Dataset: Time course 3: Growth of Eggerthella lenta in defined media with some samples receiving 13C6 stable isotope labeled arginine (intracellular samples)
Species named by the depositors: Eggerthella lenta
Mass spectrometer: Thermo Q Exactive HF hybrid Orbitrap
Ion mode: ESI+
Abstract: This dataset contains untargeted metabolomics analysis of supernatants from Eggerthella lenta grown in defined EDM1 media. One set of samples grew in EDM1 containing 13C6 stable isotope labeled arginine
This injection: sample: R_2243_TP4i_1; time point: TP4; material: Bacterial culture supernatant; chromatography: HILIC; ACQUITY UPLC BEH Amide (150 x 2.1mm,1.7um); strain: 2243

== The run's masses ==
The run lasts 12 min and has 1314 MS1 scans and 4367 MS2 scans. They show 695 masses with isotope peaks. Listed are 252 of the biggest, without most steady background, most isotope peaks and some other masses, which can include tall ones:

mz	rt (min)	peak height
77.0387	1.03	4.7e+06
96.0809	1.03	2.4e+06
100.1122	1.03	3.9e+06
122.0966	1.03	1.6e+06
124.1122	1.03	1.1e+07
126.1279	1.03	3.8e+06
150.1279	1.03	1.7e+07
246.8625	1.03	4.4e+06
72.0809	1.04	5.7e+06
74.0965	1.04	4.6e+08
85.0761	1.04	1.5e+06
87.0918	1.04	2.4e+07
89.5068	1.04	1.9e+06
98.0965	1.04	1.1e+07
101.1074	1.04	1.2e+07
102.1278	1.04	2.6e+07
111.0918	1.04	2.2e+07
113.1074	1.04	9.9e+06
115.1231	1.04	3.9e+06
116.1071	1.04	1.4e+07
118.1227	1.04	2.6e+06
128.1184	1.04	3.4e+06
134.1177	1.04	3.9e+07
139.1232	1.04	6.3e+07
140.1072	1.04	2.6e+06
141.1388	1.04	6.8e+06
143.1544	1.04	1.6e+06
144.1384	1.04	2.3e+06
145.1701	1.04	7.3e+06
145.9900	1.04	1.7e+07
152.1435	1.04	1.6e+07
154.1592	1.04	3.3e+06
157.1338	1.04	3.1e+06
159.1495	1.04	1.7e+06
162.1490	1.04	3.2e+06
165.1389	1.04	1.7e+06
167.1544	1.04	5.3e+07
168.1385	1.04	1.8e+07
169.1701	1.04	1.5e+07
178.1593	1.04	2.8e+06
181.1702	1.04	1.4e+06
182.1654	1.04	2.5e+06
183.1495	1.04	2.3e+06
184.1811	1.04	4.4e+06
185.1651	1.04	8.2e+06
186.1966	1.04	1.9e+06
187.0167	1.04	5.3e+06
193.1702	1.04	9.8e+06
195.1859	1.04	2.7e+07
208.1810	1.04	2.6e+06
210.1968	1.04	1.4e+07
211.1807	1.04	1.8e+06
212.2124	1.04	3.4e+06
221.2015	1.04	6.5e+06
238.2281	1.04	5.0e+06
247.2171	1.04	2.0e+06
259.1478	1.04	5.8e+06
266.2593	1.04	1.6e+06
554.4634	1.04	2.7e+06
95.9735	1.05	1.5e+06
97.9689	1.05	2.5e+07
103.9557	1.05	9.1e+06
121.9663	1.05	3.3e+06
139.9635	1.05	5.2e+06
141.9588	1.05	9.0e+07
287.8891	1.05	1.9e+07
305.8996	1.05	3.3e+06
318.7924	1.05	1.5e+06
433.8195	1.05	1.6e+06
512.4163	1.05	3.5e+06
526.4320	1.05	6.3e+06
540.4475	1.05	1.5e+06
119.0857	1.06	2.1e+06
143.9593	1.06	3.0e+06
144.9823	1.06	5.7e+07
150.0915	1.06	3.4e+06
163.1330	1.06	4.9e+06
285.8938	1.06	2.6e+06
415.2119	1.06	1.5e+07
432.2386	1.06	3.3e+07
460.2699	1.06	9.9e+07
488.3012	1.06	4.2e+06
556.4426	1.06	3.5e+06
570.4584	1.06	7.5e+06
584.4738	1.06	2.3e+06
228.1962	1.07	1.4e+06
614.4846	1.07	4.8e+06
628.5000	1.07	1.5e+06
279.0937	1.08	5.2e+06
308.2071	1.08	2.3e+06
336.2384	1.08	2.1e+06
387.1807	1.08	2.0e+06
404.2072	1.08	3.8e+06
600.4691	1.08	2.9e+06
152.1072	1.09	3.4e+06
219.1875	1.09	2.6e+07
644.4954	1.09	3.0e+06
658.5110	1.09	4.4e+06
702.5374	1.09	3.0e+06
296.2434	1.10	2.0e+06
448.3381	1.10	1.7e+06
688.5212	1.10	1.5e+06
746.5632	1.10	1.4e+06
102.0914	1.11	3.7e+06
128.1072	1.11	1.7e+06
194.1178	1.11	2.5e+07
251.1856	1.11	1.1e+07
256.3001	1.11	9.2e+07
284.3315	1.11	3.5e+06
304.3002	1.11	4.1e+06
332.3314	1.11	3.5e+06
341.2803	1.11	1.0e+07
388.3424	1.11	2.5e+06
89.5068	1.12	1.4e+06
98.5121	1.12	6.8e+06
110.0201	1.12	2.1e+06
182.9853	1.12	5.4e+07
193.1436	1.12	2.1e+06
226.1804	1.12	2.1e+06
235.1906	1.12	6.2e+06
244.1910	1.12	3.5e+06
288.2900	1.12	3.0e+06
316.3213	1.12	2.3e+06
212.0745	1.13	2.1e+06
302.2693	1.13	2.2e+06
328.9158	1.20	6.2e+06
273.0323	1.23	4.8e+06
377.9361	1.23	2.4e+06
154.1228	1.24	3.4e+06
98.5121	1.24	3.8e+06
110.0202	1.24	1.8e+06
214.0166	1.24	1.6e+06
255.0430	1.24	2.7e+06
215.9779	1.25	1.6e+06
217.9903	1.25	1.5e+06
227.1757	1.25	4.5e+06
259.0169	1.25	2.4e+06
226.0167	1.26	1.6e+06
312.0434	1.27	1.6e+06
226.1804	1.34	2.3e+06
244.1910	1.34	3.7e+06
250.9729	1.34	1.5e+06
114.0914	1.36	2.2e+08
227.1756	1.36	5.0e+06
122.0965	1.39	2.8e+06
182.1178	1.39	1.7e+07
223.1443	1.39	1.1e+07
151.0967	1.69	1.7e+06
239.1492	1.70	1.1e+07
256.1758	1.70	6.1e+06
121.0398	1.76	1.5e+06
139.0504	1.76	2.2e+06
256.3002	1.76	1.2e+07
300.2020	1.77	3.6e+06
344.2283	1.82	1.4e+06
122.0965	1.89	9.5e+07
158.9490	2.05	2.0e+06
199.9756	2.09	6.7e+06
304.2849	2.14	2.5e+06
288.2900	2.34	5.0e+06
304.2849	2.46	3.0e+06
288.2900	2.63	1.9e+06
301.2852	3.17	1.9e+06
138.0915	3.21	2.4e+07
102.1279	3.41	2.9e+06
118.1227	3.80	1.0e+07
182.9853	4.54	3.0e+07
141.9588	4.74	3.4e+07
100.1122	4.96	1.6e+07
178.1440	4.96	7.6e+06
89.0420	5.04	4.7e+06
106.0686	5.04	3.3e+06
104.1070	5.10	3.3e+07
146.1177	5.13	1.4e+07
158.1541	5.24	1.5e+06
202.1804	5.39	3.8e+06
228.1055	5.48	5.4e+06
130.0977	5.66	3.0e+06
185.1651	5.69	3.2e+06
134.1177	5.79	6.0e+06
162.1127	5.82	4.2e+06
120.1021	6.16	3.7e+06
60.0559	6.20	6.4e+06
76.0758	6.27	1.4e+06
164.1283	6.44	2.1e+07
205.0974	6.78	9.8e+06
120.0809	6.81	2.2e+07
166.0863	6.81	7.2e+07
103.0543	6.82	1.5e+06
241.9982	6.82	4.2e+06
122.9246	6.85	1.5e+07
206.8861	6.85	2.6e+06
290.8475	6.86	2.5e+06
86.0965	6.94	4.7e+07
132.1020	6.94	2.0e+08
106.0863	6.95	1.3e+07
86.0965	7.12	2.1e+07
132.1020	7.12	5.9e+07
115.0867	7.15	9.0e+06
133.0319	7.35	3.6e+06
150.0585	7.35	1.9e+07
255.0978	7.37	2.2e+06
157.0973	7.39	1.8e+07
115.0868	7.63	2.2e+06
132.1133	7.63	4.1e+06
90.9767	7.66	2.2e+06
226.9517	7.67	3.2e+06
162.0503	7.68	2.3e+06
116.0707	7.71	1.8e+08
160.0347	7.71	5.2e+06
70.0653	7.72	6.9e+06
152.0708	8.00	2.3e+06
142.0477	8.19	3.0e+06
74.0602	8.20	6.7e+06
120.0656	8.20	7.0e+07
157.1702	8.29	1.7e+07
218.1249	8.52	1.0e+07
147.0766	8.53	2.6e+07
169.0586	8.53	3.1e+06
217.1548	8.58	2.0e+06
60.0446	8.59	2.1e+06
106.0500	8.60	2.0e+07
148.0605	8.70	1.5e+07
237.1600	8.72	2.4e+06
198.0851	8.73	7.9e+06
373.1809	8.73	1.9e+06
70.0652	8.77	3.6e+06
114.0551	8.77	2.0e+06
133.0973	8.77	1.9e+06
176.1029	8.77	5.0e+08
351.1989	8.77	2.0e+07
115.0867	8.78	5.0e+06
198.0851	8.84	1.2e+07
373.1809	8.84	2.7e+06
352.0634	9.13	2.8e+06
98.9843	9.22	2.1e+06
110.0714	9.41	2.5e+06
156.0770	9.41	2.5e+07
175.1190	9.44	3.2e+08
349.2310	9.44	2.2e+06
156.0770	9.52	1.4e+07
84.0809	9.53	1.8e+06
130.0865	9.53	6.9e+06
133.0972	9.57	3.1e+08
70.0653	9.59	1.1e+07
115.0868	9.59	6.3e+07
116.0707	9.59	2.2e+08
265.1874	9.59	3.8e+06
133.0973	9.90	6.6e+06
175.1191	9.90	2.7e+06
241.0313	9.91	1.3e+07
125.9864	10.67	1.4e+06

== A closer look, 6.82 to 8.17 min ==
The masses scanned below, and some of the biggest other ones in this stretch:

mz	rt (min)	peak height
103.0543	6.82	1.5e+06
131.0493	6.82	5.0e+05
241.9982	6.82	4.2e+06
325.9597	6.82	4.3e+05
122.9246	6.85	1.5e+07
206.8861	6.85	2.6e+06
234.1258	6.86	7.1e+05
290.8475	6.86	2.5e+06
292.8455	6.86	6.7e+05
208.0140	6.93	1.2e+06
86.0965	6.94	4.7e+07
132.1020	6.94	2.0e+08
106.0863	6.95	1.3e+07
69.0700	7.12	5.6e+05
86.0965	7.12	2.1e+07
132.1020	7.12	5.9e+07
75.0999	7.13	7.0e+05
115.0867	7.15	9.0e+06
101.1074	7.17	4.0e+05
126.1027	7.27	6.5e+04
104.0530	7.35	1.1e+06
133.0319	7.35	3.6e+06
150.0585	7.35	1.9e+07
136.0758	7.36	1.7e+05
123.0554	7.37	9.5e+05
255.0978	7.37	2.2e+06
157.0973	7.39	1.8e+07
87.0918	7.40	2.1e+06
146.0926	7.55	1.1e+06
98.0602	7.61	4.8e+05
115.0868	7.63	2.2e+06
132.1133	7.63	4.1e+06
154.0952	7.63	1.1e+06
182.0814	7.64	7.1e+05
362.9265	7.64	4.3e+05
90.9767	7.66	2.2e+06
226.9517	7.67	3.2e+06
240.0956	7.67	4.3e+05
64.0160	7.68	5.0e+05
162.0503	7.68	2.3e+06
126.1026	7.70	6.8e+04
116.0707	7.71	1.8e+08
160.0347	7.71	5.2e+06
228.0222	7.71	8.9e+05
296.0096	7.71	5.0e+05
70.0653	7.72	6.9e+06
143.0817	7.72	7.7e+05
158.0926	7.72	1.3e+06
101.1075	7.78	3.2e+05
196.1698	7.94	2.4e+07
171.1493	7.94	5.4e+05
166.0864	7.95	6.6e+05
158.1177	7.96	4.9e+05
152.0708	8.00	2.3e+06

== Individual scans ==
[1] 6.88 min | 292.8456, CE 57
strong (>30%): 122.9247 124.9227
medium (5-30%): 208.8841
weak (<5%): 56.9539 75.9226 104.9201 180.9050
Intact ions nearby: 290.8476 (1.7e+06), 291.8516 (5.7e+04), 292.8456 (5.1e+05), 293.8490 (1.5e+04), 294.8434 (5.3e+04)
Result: Likely inorganic or metal-containing ion. (p = 0.80)

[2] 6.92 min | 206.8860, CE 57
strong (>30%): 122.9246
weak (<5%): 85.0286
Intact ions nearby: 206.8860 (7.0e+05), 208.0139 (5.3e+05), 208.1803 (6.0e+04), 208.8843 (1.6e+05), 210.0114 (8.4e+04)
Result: Likely inorganic or metal-containing ion. A better scan would help confirm this. (p = 0.78)

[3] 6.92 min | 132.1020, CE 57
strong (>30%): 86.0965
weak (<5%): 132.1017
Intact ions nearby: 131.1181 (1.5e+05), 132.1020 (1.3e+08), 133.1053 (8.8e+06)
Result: Likely formula C6H13NO2 ([M+H]+, ion C6H14NO2+). (p = 0.82).
Annotated peaks: 132.1017 = precursor | 86.0965 = C5H12N+ (CH2O2 lost)
Structure candidates for C6H13NO2 [M+H]+, most likely first: Leucine, CC(C)CC(N)C(=O)O 0.27 | not listed 0.73

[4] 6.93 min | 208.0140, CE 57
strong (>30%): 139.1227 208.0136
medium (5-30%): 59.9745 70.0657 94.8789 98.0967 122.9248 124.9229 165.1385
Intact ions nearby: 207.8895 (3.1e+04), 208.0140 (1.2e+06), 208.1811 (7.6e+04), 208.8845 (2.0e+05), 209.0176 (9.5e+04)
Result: Likely inorganic or metal-containing ion. A better scan would help confirm this. (p = 0.78)

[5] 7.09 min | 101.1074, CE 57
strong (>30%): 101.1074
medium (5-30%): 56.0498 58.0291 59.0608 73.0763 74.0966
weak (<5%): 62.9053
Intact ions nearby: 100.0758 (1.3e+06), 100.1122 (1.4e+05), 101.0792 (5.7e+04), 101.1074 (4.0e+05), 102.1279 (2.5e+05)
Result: Likely formula C5H12N2 ([M+H]+, ion C5H13N2+). (p = 0.87). Likely class: Organonitrogen compounds.
Annotated peaks: 101.1074 = precursor | 74.0966 = C4H12N+ (HCN lost) | 73.0763 = C3H9N2+ (C2H4 lost) | 59.0608 = C2H7N2+ (C3H6 lost) | 56.0498 = C3H6N+ (C2H7N lost)
Structure candidates for C5H12N2 [M+H]+, most likely first: N,N-diethylmethanimidamide, CCN(C=N)CC 0.10 | not listed 0.90

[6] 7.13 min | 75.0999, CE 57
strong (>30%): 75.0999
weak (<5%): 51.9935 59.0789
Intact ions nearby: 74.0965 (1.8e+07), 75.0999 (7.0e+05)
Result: Tentative composition C4H12N+. What was isolated is the M+1 isotope of that ion.

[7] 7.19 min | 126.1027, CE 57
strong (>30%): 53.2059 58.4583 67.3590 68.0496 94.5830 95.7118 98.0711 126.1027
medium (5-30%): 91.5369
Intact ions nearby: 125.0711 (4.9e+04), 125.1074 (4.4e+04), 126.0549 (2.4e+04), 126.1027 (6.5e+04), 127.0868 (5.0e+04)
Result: Likely formula C6H11N3 ([M+H]+, ion C6H12N3+). Much of the strong signal is not assigned to this ion.

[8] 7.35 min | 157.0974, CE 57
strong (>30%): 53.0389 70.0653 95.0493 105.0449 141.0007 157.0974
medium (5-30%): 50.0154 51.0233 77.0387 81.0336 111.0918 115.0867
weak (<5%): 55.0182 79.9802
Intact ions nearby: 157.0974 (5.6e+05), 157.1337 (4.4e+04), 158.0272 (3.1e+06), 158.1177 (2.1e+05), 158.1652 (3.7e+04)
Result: Likely formula C7H12N2O2 ([M+H]+, ion C7H13N2O2+). (p = 0.87).
Annotated peaks: 157.0974 = precursor | 115.0867 = C5H11N2O+ (C2H2O lost) | 111.0918 = C6H11N2+ (CH2O2 lost) | 105.0449 = C6H5N2+ | 95.0493 = C6H7O+ (CH6N2O lost) | 81.0336 = C5H5O+ (C2H8N2O lost) | 77.0387 = C6H5+ | 70.0653 = C4H8N+ (C3H5NO2 lost) | 53.0389 = C4H5+ (C3H8N2O2 lost) | 51.0233 = C4H3+ (C3H10N2O2 lost)

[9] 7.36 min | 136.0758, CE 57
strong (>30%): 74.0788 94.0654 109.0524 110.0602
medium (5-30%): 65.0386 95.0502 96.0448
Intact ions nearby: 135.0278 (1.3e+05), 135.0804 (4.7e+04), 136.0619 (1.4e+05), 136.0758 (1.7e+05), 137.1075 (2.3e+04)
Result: Composition C8H10NO+; not identified further. (p = 1.00).
Annotated peaks: 110.0602 = C6H8NO+ (C2H2 lost) | 109.0524 = C6H7NO+• | 96.0448 = C5H6NO+ (C3H4 lost) | 95.0502 = C6H7O+ (C2H3N lost) | 94.0654 = C6H8N+ (C2H2O lost) | 65.0386 = C5H5+ (C3H5NO lost)

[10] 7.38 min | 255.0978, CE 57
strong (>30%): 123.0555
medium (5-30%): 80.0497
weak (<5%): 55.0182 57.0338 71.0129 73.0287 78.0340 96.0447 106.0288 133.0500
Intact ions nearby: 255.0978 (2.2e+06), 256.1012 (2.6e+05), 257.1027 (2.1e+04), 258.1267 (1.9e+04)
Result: [M]+ of Nicotinamide riboside (C11H15N2O5); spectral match. NC(=O)c1ccc[n+](C2OC(CO)C(O)C2O)c1.
Annotated peaks: 123.0555 = C6H7N2O+ (C5H8O4 lost) | 106.0288 = C6H4NO+ (C5H11NO4 lost) | 96.0447 = C5H6NO+ (C6H9NO4 lost) | 80.0497 = C5H6N+ (C6H9NO5 lost) | 78.0340 = C5H4N+ (C6H11NO5 lost) | 73.0287 = C3H5O2+ (C8H10N2O3 lost) | 71.0129 = C3H3O2+ (C8H12N2O3 lost) | 57.0338 = C3H5O+ (C8H10N2O4 lost) | 55.0182 = C3H3O+

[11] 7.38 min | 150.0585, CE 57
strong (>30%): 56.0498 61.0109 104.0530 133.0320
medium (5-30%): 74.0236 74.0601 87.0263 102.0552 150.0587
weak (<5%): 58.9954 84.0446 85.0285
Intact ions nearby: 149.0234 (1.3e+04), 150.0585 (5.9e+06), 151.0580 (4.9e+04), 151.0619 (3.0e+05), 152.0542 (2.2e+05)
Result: Putatively Methionine (C5H11NO2S, [M+H]+): C(=O)(O)C(N)CCSC. Compound class: Organic acids and derivatives > Carboxylic acids and derivatives.
Annotated peaks: 150.0587 = precursor | 133.0320 = C5H9O2S+ (NH3 lost) | 104.0530 = C4H10NS+ (CH2O2 lost) | 102.0552 = C4H8NO2+ (CH4S lost) | 87.0263 = C4H7S+ (CH5NO2 lost) | 85.0285 = C4H5O2+ | 84.0446 = C4H6NO+ | 74.0601 = C3H8NO+ (C2H4OS lost) | 74.0236 = C2H4NO2+ (C3H8S lost) | 61.0109 = C2H5S+ (C3H7NO2 lost) | 56.0498 = C3H6N+ (C2H6O2S lost)

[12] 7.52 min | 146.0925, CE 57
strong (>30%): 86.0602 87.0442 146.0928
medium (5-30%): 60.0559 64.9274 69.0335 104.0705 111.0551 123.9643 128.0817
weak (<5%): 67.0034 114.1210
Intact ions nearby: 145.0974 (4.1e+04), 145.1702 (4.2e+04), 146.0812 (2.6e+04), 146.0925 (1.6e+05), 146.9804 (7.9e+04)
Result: Likely formula C5H11N3O2 ([M+H]+, ion C5H12N3O2+). (p = 0.99). Likely class: Carboxylic acids and derivatives.
Annotated peaks: 146.0928 = precursor | 128.0817 = C5H10N3O+ (H2O lost) | 111.0551 = C5H7N2O+ (H2O + NH3 lost) | 104.0705 = C4H10NO2+ (CH2N2 lost) | 87.0442 = C4H7O2+ (CH5N3 lost) | 86.0602 = C4H8NO+ (CH4N2O lost) | 69.0335 = C4H5O+ (CH7N3O lost)

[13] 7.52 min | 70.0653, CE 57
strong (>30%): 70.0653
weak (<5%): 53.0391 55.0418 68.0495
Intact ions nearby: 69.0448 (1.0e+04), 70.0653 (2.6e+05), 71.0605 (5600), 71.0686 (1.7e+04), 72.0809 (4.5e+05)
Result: Composition C4H8N+; not identified further.

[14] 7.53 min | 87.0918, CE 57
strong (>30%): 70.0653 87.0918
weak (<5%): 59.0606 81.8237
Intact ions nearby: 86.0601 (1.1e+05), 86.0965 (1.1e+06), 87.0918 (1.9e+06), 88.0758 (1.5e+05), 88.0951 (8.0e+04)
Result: [M+H]+ of C4H10N2; best candidate, uncertain: Piperazine, C1CNCCN1. (p = 0.69).
Annotated peaks: 87.0918 = precursor | 70.0653 = C4H8N+ (NH3 lost) | 59.0606 = C2H7N2+ (C2H4 lost)
Structure candidates for C4H10N2 [M+H]+, most likely first: Piperazine, C1CNCCN1 0.69 | pyrrolidin-3-amine, NC1CCNC1 0.04 | not listed 0.27

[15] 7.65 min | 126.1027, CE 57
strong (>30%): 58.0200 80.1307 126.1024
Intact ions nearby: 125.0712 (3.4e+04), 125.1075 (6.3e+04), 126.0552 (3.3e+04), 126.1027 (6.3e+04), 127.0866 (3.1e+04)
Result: Tentative composition C6H12N3+. A better scan would help confirm this.

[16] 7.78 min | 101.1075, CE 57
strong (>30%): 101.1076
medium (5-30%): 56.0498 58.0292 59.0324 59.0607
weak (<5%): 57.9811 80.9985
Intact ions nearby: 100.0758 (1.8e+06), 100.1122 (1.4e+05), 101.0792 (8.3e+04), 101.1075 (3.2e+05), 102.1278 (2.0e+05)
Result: Tentative composition C5H13N2+. This spectrum alone may not be enough to confirm it.

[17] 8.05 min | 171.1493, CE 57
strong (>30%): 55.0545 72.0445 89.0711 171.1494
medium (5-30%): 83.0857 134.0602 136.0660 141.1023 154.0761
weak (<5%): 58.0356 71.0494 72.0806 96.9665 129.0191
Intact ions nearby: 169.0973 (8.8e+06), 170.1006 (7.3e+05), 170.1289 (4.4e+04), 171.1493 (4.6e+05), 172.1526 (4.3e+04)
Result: Likely formula C9H18N2O ([M+H]+, ion C9H19N2O+). (p = 0.87).
Annotated peaks: 171.1494 = precursor | 141.1023 = C7H13N2O+ (C2H6 lost) | 89.0711 = C3H9N2O+ (C6H10 lost) | 83.0857 = C6H11+ (C3H8N2O lost) | 72.0445 = C3H6NO+ (C6H13N lost) | 55.0545 = C4H7+ (C5H12N2O lost)
Structure candidates for C9H18N2O [M+H]+, most likely first: 3-Cyclohexyl-1,1-dimethylurea, CN(C)C(=O)NC1CCCCC1 0.27 | not listed 0.73

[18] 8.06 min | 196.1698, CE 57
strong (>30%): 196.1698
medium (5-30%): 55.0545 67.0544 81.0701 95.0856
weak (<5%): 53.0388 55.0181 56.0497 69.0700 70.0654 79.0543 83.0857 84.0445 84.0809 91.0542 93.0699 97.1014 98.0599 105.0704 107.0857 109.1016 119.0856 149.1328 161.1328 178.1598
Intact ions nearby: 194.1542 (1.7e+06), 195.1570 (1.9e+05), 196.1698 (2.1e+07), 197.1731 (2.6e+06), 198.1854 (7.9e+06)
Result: Likely formula C12H21NO ([M+H]+, ion C12H22NO+). (p = 0.74).
Annotated peaks: 196.1698 = precursor | 178.1598 = C12H20N+ (H2O lost) | 161.1328 = C12H17+ (H2O + NH3 lost) | 149.1328 = C11H17+ (CH5NO lost) | 119.0856 = C9H11+ | 109.1016 = C8H13+ (C4H9NO lost) | 107.0857 = C8H11+ (C4H11NO lost) | 105.0704 = C8H9+ | 98.0599 = C5H8NO+ (C7H14 lost) | 97.1014 = C7H13+ (C5H9NO lost) | 95.0856 = C7H11+ (C5H11NO lost) | 93.0699 = C7H9+ (C5H13NO lost) | 91.0542 = C7H7+ | 84.0809 = C5H10N+ (C7H12O lost) | 84.0445 = C4H6NO+ (C8H16 lost) | 83.0857 = C6H11+ (C6H11NO lost) | 81.0701 = C6H9+ (C6H13NO lost) | 79.0543 = C6H7+ (C6H15NO lost) | 70.0654 = C4H8N+ (C8H14O lost) | 69.0700 = C5H9+ (C7H13NO lost) | 67.0544 = C5H7+ (C7H15NO lost) | 56.0497 = C3H6N+ (C9H16O lost) | 55.0545 = C4H7+ (C8H15NO lost) | 55.0181 = C3H3O+ (C9H19N lost) | 53.0388 = C4H5+ (C8H17NO lost)
Structure candidates for C12H21NO [M+H]+, most likely first: 5-[(E)-oct-1-enyl]pyrrolidin-2-one, CCCCCCC=CC1CCC(=O)N1 0.16 | not listed 0.84

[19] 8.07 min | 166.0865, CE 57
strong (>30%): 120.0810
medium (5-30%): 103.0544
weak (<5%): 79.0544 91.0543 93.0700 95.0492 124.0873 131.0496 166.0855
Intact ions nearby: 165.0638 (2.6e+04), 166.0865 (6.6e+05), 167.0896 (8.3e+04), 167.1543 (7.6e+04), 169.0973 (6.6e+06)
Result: Phenylalanine, C9H11NO2, [M+H]+, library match (level 2). SMILES NC(Cc1ccccc1)C(=O)O. Belongs to Carboxylic acids and derivatives.
Annotated peaks: 166.0855 = precursor | 131.0496 = C9H7O+ (H2O + NH3 lost) | 120.0810 = C8H10N+ (CH2O2 lost) | 103.0544 = C8H7+ (CH5NO2 lost) | 93.0700 = C7H9+ (C2H3NO2 lost) | 91.0543 = C7H7+ (C2H5NO2 lost) | 79.0544 = C6H7+ (C3H5NO2 lost)

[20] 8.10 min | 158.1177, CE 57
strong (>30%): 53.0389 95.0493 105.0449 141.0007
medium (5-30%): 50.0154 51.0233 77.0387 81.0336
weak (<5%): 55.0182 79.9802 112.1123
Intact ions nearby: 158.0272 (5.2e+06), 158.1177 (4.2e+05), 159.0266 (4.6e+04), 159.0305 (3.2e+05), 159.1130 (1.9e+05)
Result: Composition C8H16NO2+; not identified further. (p = 0.98).
Annotated peaks: 95.0493 = C6H7O+ | 81.0336 = C5H5O+ | 77.0387 = C6H5+ | 53.0389 = C4H5+ (C4H11NO2 lost) | 51.0233 = C4H3+

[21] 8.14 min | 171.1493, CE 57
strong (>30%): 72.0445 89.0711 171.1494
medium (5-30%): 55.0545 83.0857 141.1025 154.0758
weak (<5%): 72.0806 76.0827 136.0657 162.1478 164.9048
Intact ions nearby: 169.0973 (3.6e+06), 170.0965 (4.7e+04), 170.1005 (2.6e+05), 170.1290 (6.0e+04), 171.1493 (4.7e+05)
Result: Likely formula C9H18N2O ([M+H]+, ion C9H19N2O+). (p = 0.88).
Annotated peaks: 171.1494 = precursor | 141.1025 = C7H13N2O+ (C2H6 lost) | 89.0711 = C3H9N2O+ (C6H10 lost) | 83.0857 = C6H11+ (C3H8N2O lost) | 72.0445 = C3H6NO+ (C6H13N lost) | 55.0545 = C4H7+ (C5H12N2O lost)
Structure candidates for C9H18N2O [M+H]+, most likely first: 3-Cyclohexyl-1,1-dimethylurea, CN(C)C(=O)NC1CCCCC1 0.27 | not listed 0.73

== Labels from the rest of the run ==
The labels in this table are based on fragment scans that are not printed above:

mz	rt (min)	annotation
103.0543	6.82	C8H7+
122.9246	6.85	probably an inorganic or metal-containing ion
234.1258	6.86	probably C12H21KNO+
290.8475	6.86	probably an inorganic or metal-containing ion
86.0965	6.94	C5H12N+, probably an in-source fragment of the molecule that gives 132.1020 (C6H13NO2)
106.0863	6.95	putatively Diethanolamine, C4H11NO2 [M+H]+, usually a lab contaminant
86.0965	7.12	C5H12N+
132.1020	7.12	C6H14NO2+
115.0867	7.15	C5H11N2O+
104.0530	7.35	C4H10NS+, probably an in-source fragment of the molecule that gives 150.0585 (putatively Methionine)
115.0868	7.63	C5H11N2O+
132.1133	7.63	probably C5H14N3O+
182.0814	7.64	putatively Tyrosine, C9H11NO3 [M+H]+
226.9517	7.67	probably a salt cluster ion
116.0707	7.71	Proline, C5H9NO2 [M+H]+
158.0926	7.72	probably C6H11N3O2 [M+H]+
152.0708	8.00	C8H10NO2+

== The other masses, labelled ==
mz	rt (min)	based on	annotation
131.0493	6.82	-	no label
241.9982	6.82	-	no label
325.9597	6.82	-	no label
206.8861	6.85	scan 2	probably an inorganic or metal-containing ion
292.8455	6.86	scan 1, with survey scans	probably an isotope peak of 290.8475
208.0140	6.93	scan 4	probably an inorganic or metal-containing ion
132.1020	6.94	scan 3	probably C6H13NO2 [M+H]+
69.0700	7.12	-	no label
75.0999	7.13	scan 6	perhaps an isotope peak of C4H12N+
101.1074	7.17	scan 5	probably C5H12N2 [M+H]+
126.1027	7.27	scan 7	probably C6H11N3 [M+H]+ (the spectrum may be mixed)
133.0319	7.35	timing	probably [M+H-NH3]+ of the molecule that gives 150.0585 (putatively Methionine)
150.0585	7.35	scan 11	putatively Methionine, C5H11NO2S [M+H]+
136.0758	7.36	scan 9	C8H10NO+
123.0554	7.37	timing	probably an in-source fragment of the molecule that gives 255.0978 (putatively Nicotinamide riboside)
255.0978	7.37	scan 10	putatively Nicotinamide riboside, C11H15N2O5 [M]+
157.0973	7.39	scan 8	probably C7H12N2O2 [M+H]+
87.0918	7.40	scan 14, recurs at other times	tentatively Piperazine, C4H10N2 [M+H]+ (perhaps background, or a peak's tail)
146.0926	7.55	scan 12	probably C5H11N3O2 [M+H]+
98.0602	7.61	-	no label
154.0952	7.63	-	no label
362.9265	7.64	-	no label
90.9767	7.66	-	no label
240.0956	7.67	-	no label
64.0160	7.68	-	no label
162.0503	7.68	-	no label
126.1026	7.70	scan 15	tentatively C6H12N3+
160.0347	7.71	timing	probably [M+2Na-H]+ of the molecule that gives 116.0707 (Proline)
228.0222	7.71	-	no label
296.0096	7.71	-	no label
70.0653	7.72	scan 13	probably C4H8N+
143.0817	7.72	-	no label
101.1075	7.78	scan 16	tentatively C5H13N2+
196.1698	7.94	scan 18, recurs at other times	probably C12H21NO [M+H]+ (perhaps background, or a peak's tail)
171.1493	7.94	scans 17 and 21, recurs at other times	probably C9H18N2O [M+H]+ (perhaps background, or a peak's tail)
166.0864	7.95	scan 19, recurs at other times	putatively Phenylalanine, C9H11NO2 [M+H]+ (perhaps background, or a peak's tail)
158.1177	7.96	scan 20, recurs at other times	C8H16NO2+ (perhaps background, or a peak's tail)

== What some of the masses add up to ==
- At 6.94 min, 2 masses probably come from one molecule, C6H13NO2: 132.1020 [M+H]+ and 86.0965 fragment.
- At 7.35 min, 3 masses probably come from one molecule, putatively Methionine (C5H11NO2S): 150.0585 [M+H]+, 133.0319 [M+H-NH3]+ and 104.0530 fragment.
- At 7.37 min, 2 masses probably come from one molecule, putatively Nicotinamide riboside (C11H15N2O5): 255.0978 [M]+ and 123.0554 fragment.
- At 7.71 min, 2 masses probably come from one molecule, Proline (C5H9NO2): 116.0707 [M+H]+ and 160.0347 [M+2Na-H]+.